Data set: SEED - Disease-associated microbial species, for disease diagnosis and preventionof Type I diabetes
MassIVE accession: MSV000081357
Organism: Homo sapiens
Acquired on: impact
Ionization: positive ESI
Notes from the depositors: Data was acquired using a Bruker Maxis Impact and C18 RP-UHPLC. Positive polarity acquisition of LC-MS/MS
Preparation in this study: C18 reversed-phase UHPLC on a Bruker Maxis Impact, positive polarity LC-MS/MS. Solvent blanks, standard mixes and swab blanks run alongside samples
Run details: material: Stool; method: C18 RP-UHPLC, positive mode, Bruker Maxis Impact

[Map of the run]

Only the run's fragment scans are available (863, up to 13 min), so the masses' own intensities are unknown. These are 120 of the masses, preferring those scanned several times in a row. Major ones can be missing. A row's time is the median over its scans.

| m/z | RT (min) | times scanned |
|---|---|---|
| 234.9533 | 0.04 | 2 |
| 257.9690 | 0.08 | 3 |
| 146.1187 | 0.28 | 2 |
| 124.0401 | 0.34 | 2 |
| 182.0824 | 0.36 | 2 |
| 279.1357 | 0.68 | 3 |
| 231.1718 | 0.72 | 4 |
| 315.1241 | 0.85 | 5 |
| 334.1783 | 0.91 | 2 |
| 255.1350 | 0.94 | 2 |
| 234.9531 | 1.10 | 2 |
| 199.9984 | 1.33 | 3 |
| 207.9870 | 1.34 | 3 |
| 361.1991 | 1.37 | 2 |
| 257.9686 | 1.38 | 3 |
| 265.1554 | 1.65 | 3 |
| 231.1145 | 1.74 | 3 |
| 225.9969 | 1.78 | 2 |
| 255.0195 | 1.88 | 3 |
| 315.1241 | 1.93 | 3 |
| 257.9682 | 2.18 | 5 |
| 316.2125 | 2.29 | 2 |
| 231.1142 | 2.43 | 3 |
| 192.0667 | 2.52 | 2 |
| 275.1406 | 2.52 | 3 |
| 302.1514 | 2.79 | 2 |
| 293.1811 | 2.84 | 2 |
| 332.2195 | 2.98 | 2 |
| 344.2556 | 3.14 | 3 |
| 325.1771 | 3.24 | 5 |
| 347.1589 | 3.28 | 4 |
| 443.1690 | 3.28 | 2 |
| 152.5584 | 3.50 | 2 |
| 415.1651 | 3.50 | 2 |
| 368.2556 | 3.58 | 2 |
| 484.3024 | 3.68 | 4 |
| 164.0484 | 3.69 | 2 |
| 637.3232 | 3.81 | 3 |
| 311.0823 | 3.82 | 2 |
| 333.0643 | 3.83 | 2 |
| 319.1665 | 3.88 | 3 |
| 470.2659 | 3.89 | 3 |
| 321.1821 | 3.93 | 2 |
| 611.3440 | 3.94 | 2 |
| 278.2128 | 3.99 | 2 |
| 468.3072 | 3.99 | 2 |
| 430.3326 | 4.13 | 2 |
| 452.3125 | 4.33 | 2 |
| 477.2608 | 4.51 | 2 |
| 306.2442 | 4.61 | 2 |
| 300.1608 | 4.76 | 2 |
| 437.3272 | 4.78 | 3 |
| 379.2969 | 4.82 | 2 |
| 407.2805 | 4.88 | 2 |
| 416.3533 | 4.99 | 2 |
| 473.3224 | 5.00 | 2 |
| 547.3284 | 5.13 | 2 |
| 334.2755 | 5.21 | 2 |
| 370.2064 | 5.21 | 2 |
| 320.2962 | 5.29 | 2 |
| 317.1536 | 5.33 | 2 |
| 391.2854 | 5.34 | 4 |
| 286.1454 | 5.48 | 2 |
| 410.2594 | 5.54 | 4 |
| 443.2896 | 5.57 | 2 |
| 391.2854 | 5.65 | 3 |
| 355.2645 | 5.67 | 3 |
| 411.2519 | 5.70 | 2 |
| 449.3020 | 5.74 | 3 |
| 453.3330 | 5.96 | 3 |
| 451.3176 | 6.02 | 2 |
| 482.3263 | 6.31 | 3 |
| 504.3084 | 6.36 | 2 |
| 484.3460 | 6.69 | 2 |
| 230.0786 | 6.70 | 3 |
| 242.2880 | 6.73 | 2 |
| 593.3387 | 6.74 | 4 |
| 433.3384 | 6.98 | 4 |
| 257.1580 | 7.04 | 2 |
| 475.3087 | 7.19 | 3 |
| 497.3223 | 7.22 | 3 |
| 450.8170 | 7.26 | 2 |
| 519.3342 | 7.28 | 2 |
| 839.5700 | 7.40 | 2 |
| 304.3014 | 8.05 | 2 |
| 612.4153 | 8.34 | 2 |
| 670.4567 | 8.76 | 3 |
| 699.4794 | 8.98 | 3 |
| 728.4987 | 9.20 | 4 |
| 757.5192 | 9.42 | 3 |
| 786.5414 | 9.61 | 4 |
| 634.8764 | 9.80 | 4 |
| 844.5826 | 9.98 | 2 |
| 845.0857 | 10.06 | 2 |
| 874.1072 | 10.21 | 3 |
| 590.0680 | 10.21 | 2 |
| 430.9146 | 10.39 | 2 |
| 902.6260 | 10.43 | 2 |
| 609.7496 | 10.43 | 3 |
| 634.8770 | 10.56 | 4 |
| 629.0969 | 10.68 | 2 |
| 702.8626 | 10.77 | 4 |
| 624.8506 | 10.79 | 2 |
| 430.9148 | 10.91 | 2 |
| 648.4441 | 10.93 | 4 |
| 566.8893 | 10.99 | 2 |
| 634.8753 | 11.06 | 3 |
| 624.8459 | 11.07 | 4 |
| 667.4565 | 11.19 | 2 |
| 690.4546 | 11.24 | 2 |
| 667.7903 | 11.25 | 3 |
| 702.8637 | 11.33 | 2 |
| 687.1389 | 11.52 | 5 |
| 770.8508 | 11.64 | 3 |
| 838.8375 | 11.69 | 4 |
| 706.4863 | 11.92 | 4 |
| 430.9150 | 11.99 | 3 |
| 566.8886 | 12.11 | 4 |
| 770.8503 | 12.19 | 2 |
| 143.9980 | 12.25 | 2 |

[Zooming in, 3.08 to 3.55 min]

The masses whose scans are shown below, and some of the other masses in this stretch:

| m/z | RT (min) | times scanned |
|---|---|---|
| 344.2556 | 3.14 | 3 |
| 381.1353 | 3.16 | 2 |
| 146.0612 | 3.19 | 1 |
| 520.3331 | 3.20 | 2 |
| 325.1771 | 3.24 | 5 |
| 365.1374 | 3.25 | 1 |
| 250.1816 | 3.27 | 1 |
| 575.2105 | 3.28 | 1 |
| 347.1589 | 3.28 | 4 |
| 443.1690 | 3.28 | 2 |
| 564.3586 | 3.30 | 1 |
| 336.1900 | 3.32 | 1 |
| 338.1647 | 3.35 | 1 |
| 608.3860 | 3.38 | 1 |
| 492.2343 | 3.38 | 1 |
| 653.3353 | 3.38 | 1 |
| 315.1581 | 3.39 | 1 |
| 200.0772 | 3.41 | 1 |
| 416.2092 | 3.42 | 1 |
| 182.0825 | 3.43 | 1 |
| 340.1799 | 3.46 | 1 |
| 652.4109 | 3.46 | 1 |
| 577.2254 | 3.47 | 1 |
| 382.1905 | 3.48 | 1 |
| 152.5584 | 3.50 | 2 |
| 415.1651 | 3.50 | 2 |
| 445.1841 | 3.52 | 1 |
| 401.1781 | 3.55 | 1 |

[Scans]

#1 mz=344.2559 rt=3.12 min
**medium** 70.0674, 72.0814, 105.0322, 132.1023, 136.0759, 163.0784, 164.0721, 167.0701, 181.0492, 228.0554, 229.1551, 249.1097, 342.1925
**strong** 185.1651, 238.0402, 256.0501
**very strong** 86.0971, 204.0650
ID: Likely formula C17H33N3O4 ([M+H]+, ion C17H34N3O4+). This scan alone may not settle the call.
Fragment ions: m/z 72.0814 C4H10N+; m/z 86.0971 C5H12N+; m/z 105.0322 C5H3N3+•; m/z 132.1023 C6H14NO2+; m/z 136.0759 C8H10NO+; m/z 164.0721 C9H10NO2+; m/z 167.0701 C7H9N3O2+•; m/z 185.1651 C10H21N2O+ loss of C7H13NO3; m/z 229.1551 C11H21N2O3+ loss of C6H13NO

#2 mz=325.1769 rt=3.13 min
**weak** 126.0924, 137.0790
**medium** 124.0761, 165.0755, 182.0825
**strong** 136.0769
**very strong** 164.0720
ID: Best ion formula, uncertain: C16H25N2O5+. The call may need more than this one scan.
Fragment ions: m/z 124.0761 C7H10NO+; m/z 136.0769 C8H10NO+ loss of C8H15NO4; m/z 164.0720 C9H10NO2+ loss of C7H15NO3; m/z 182.0825 C9H12NO3+ loss of C7H13NO2

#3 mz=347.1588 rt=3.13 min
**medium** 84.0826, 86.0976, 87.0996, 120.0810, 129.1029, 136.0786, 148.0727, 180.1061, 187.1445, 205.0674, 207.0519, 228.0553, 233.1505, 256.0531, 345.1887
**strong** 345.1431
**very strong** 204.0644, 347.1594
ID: Small ions: 86.0976 C5H12N+, 84.0826 C5H10N+. Possible markers: 86.0976 (leucine or isoleucine immonium).

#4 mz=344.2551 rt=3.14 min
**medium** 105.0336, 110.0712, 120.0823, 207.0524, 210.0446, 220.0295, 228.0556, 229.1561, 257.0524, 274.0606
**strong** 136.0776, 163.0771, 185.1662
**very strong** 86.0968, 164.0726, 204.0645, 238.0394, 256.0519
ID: Composition C17H34N3O4+; not identified further. This scan alone may not settle the call. Some main peaks are unassigned, so the spectrum may be mixed.

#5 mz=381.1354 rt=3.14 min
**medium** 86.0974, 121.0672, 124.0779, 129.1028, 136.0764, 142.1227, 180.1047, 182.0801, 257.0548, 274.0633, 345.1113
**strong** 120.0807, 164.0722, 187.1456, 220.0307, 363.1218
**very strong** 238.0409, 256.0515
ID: Small ions: 124.0779 C7H10NO+, 86.0974 C5H12N+. Possible markers: 86.0974 (leucine or isoleucine immonium). Candidate ion formulas, none certain: C16H22N4O5P+, score 0.09.

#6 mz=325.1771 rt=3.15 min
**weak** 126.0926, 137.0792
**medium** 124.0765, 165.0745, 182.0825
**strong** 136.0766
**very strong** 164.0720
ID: Best ion formula, uncertain: C16H25N2O5+. The call may need more than this one scan.
Fragment ions: m/z 124.0765 C7H10NO+; m/z 126.0926 C7H12NO+ loss of C9H13NO4; m/z 136.0766 C8H10NO+ loss of C8H15NO4; m/z 164.0720 C9H10NO2+ loss of C7H15NO3; m/z 182.0825 C9H12NO3+ loss of C7H13NO2

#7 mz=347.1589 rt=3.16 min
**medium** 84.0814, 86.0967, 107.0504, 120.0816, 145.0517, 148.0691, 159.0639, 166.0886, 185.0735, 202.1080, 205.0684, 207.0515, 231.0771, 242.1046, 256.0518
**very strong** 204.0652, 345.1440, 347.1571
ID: Small ions: 166.0886 C9H12NO2+, 120.0816 C8H10N+, 86.0967 C5H12N+, 84.0814 C5H10N+. Possible markers: 86.0967 (leucine or isoleucine immonium).

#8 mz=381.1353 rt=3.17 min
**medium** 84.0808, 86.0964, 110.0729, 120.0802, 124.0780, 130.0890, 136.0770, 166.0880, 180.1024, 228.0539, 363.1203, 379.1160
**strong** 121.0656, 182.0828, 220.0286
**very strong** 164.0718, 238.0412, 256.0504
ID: Small ions: 86.0964 C5H12N+, 84.0808 C5H10N+. Possible markers: 86.0964 (leucine or isoleucine immonium), 84.0808 (lysine or pipecolate immonium).

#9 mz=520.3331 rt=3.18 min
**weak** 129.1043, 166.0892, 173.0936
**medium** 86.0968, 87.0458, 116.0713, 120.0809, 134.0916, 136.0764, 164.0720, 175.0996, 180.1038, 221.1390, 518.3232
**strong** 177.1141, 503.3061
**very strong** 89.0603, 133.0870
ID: Composition C22H50NO12+; not identified further. Likely class: Organooxygen compounds.
Fragment ions: m/z 87.0458 C4H7O2+; m/z 89.0603 C4H9O2+; m/z 133.0870 C6H13O3+; m/z 164.0720 C9H10NO2+; m/z 177.1141 C8H17O4+; m/z 180.1038 C10H14NO2+; m/z 221.1390 C10H21O5+; m/z 503.3061 C22H47O12+ loss of NH3

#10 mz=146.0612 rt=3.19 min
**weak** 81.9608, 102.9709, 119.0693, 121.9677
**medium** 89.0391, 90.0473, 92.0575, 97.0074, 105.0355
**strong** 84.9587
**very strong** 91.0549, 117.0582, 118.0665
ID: Composition C9H8NO+; not identified further.
Fragment ions: m/z 89.0391 C7H5+ loss of C2H3NO; m/z 91.0549 C7H7+ loss of C2HNO; m/z 105.0355 C7H5O+ loss of C2H3N; m/z 117.0582 C8H7N+•; m/z 118.0665 C8H8N+ loss of CO

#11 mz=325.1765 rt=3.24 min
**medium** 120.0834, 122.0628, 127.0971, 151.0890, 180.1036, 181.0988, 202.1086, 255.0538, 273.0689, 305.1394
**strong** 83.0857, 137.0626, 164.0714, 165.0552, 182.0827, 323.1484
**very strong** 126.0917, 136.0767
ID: Best ion formula, uncertain: C16H25N2O5+. The call may need more than this one scan.
Fragment ions: m/z 83.0857 C6H11+; m/z 126.0917 C7H12NO+ loss of C9H13NO4; m/z 136.0767 C8H10NO+ loss of C8H15NO4; m/z 151.0890 C8H11N2O+ loss of C8H14O4; m/z 164.0714 C9H10NO2+ loss of C7H15NO3; m/z 165.0552 C9H9O3+ loss of C7H16N2O2; m/z 180.1036 C10H14NO2+ loss of C6H11NO3; m/z 181.0988 C9H13N2O2+ loss of C7H12O3; m/z 182.0827 C9H12NO3+ loss of C7H13NO2; m/z 202.1086 C9H16NO4+ loss of C7H9NO

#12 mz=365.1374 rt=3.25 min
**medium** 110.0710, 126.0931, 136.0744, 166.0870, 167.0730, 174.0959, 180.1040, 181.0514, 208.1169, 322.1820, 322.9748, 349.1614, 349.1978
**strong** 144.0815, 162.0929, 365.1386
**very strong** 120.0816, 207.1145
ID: Small ions: 144.0815 C10H10N+, 126.0931 C7H12NO+, 120.0816 C8H10N+. Possible markers: 120.0816 (phenylalanine immonium).

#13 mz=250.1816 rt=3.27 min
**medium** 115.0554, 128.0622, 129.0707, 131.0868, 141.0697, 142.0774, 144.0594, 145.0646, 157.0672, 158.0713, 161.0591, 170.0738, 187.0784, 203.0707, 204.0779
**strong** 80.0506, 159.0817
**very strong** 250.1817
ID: Composition C15H24NO2+; not identified further.

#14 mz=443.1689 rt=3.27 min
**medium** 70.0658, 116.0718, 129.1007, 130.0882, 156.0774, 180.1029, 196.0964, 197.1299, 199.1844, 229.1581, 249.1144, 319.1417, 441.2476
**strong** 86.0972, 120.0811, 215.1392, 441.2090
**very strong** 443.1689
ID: Small ions: 130.0882 C6H12NO2+, 116.0718 C5H10NO2+, 86.0972 C5H12N+, 70.0658 C4H8N+. Possible markers: 86.0972 (leucine or isoleucine immonium), 70.0658 (proline immonium).

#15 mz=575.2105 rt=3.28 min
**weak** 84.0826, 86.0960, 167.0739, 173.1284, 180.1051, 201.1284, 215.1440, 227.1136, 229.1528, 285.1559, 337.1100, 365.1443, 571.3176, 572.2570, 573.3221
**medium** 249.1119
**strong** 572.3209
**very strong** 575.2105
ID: Small ions: 86.0960 C5H12N+, 84.0826 C5H10N+. Possible markers: 86.0960 (leucine or isoleucine immonium).

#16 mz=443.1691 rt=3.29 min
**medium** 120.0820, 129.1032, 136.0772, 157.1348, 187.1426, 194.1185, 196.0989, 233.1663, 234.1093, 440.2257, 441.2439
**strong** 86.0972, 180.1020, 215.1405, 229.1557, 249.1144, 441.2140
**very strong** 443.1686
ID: Small ions: 120.0820 C8H10N+, 86.0972 C5H12N+. Possible markers: 120.0820 (phenylalanine immonium), 86.0972 (leucine or isoleucine immonium).

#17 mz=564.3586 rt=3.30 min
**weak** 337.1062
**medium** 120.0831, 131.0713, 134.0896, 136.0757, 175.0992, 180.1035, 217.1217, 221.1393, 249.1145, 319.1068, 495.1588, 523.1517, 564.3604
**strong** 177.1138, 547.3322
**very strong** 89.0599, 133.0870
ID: [M+NH4]+ of C24H50O13. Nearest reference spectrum dodecaethylene glycol, OCCOCCOCCOCCOCCOCCOCCOCCOCCOCCOCCOCCO; the fit is partial, so an isomer is as likely.
Fragment ions: m/z 89.0599 C4H9O2+; m/z 131.0713 C6H11O3+; m/z 133.0870 C6H13O3+; m/z 177.1138 C8H17O4+; m/z 221.1393 C10H21O5+; m/z 547.3322 C24H51O13+ loss of NH3; m/z 564.3604 precursor

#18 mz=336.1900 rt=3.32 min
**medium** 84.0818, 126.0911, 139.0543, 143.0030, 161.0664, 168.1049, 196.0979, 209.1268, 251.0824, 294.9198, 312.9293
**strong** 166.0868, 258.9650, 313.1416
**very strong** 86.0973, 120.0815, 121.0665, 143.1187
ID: Small ions: 121.0665 C8H9O+, 120.0815 C8H10N+, 86.0973 C5H12N+, 84.0818 C5H10N+. Possible markers: 120.0815 (phenylalanine immonium), 86.0973 (leucine or isoleucine immonium).

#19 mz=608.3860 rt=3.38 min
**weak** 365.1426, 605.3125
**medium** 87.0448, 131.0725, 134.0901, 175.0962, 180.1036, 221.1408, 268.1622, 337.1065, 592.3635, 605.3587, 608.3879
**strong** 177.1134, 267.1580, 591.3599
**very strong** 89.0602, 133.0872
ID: Likely HO-PEG13-OH, OCCOCCOCCOCCOCCOCCOCCOCCOCCOCCOCCOCCOCCO (C26H54O14, [M+NH4]+).
Fragment ions: m/z 87.0448 C4H7O2+; m/z 89.0602 C4H9O2+ from *CCOCCO; m/z 131.0725 C6H11O3+; m/z 133.0872 C6H13O3+ from *CCOCCOCCO; m/z 177.1134 C8H17O4+ from *CCOCCOCCOCCO; m/z 180.1036 C10H14NO2+; m/z 221.1408 C10H21O5+ from *CCOCCOCCOCCOCCO; m/z 591.3599 C26H55O14+ loss of NH3; m/z 608.3879 precursor
Ranked candidates for C26H54O14 [M+NH4]+: 71% HO-PEG13-OH, OCCOCCOCCOCCOCCOCCOCCOCCOCCOCCOCCOCCOCCO; 29% none of these

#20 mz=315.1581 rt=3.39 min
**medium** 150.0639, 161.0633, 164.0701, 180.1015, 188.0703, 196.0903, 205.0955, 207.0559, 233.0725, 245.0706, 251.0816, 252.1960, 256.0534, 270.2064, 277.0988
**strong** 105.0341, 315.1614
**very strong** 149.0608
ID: Best ion formula, uncertain: C17H24NaO4+.
Fragment ions: m/z 105.0341 C7H5O+; m/z 149.0608 C9H9O2+ loss of C8H15NaO2; m/z 315.1614 precursor
Ranked candidates for C17H24O4 [M+Na]+: 18% 2-octanoyloxyethyl benzoate, CCCCCCCC(=O)OCCOC(=O)c1ccccc1; 6% 2-(2-ethylhexanoyloxy)ethyl benzoate, CCCCC(CC)C(=O)OCCOC(=O)c1ccccc1; 76% none of these

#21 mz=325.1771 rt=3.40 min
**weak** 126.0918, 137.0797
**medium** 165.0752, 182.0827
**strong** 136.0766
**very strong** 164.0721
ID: Best ion formula, uncertain: C16H25N2O5+. The call may need more than this one scan.
Fragment ions: m/z 126.0918 C7H12NO+ loss of C9H13NO4; m/z 136.0766 C8H10NO+ loss of C8H15NO4; m/z 164.0721 C9H10NO2+ loss of C7H15NO3; m/z 182.0827 C9H12NO3+ loss of C7H13NO2

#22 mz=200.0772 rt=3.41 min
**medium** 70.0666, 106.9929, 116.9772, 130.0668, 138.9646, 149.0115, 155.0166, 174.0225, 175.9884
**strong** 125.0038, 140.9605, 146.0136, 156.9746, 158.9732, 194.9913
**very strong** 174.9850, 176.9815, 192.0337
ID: Small ions: 70.0666 C4H8N+.

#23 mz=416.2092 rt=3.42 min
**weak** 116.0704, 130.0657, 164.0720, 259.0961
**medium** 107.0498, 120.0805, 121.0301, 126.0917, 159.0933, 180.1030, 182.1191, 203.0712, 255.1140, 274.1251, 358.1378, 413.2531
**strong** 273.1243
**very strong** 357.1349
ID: Mass differences fit C3H9N to 357.1349.

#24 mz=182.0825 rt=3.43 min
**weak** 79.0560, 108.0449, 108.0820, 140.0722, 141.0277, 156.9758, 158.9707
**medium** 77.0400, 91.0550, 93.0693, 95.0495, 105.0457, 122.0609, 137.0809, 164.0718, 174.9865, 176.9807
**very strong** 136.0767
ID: Composition C9H12NO3+; not identified further.
Fragment ions: m/z 77.0400 C6H5+ loss of C3H7NO3; m/z 91.0550 C7H7+ loss of C2H5NO3; m/z 93.0693 C7H9+ loss of C2H3NO3; m/z 95.0495 C6H7O+ loss of C3H5NO2; m/z 122.0609 C7H8NO+ loss of C2H4O2; m/z 136.0767 C8H10NO+ loss of CH2O2; m/z 140.0722 C7H10NO2+ loss of C2H2O; m/z 164.0718 C9H10NO2+ loss of H2O

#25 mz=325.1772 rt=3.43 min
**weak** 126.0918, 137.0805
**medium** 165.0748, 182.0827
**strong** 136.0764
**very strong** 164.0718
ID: Best ion formula, uncertain: C16H25N2O5+. The call may need more than this one scan.
Fragment ions: m/z 126.0918 C7H12NO+ loss of C9H13NO4; m/z 136.0764 C8H10NO+ loss of C8H15NO4; m/z 164.0718 C9H10NO2+ loss of C7H15NO3; m/z 182.0827 C9H12NO3+ loss of C7H13NO2

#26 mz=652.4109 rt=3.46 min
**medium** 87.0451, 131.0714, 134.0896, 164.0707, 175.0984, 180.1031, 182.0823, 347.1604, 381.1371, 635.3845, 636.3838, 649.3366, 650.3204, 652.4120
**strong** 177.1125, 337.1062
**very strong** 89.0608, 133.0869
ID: Tentatively HO-PEG14-OH, OCCOCCOCCOCCOCCOCCOCCOCCOCCOCCOCCOCCOCCOCCO (C28H58O15, [M+NH4]+).
Fragment ions: m/z 87.0451 C4H7O2+; m/z 89.0608 C4H9O2+; m/z 131.0714 C6H11O3+; m/z 133.0869 C6H13O3+; m/z 164.0707 C9H10NO2+; m/z 175.0984 C8H15O4+; m/z 177.1125 C8H17O4+; m/z 180.1031 C10H14NO2+; m/z 182.0823 C9H12NO3+; m/z 635.3845 C28H59O15+ loss of NH3; m/z 636.3838 C27H58NO15+ loss of CH4; m/z 652.4120 precursor
Ranked candidates for C28H58O15 [M+NH4]+: 57% HO-PEG14-OH, OCCOCCOCCOCCOCCOCCOCCOCCOCCOCCOCCOCCOCCOCCO; 43% none of these

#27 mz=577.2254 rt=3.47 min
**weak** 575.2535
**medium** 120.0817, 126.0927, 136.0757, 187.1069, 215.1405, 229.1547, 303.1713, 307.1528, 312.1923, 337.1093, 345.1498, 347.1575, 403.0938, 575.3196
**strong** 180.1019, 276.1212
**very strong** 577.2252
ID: Small ions: 120.0817 C8H10N+. Possible markers: 120.0817 (phenylalanine immonium).

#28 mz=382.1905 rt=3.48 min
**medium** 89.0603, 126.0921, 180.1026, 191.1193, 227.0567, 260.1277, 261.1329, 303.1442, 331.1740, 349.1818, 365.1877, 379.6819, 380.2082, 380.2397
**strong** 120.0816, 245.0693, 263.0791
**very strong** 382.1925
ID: Small ions: 120.0816 C8H10N+, 89.0603 C4H9O2+. Possible markers: 120.0816 (phenylalanine immonium), 89.0603 (polyethylene glycol unit).

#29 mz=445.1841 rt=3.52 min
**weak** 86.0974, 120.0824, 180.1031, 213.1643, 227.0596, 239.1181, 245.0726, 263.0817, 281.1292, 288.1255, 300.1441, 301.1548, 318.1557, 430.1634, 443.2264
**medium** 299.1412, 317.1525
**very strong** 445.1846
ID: Likely formula C22H30O8 ([M+Na]+, ion C22H30NaO8+). Another ion of the same compound would help confirm this.

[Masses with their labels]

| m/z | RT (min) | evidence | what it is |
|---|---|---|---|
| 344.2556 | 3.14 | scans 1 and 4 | probably C17H33N3O4 [M+H]+ |
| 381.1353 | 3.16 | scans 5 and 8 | not assigned |
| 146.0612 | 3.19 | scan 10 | C9H8NO+ |
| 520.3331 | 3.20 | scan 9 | C22H50NO12+ |
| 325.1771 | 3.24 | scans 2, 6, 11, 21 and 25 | tentatively C16H25N2O5+ |
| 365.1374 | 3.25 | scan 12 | not assigned |
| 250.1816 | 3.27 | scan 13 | probably C15H24NO2+ |
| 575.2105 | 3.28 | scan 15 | not assigned |
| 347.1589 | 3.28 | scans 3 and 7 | not assigned |
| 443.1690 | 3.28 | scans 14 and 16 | not assigned |
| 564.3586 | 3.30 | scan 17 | tentatively dodecaethylene glycol or an isomer, C24H50O13 [M+NH4]+, usually a lab contaminant |
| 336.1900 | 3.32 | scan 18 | not assigned |
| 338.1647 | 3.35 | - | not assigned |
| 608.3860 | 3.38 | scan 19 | likely HO-PEG13-OH, C26H54O14 [M+NH4]+, usually a lab contaminant |
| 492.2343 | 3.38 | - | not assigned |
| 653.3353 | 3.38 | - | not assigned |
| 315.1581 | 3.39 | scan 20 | tentatively C17H24NaO4+ |
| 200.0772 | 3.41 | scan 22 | not assigned |
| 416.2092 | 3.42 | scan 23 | not assigned |
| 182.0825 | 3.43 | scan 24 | C9H12NO3+ |
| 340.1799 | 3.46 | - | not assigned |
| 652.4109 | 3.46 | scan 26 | tentatively HO-PEG14-OH, C28H58O15 [M+NH4]+, usually a lab contaminant |
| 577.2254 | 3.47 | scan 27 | not assigned |
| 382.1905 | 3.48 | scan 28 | not assigned |
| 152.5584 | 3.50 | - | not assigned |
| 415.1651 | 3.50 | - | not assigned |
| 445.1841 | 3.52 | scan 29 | probably C22H30O8 [M+Na]+ |
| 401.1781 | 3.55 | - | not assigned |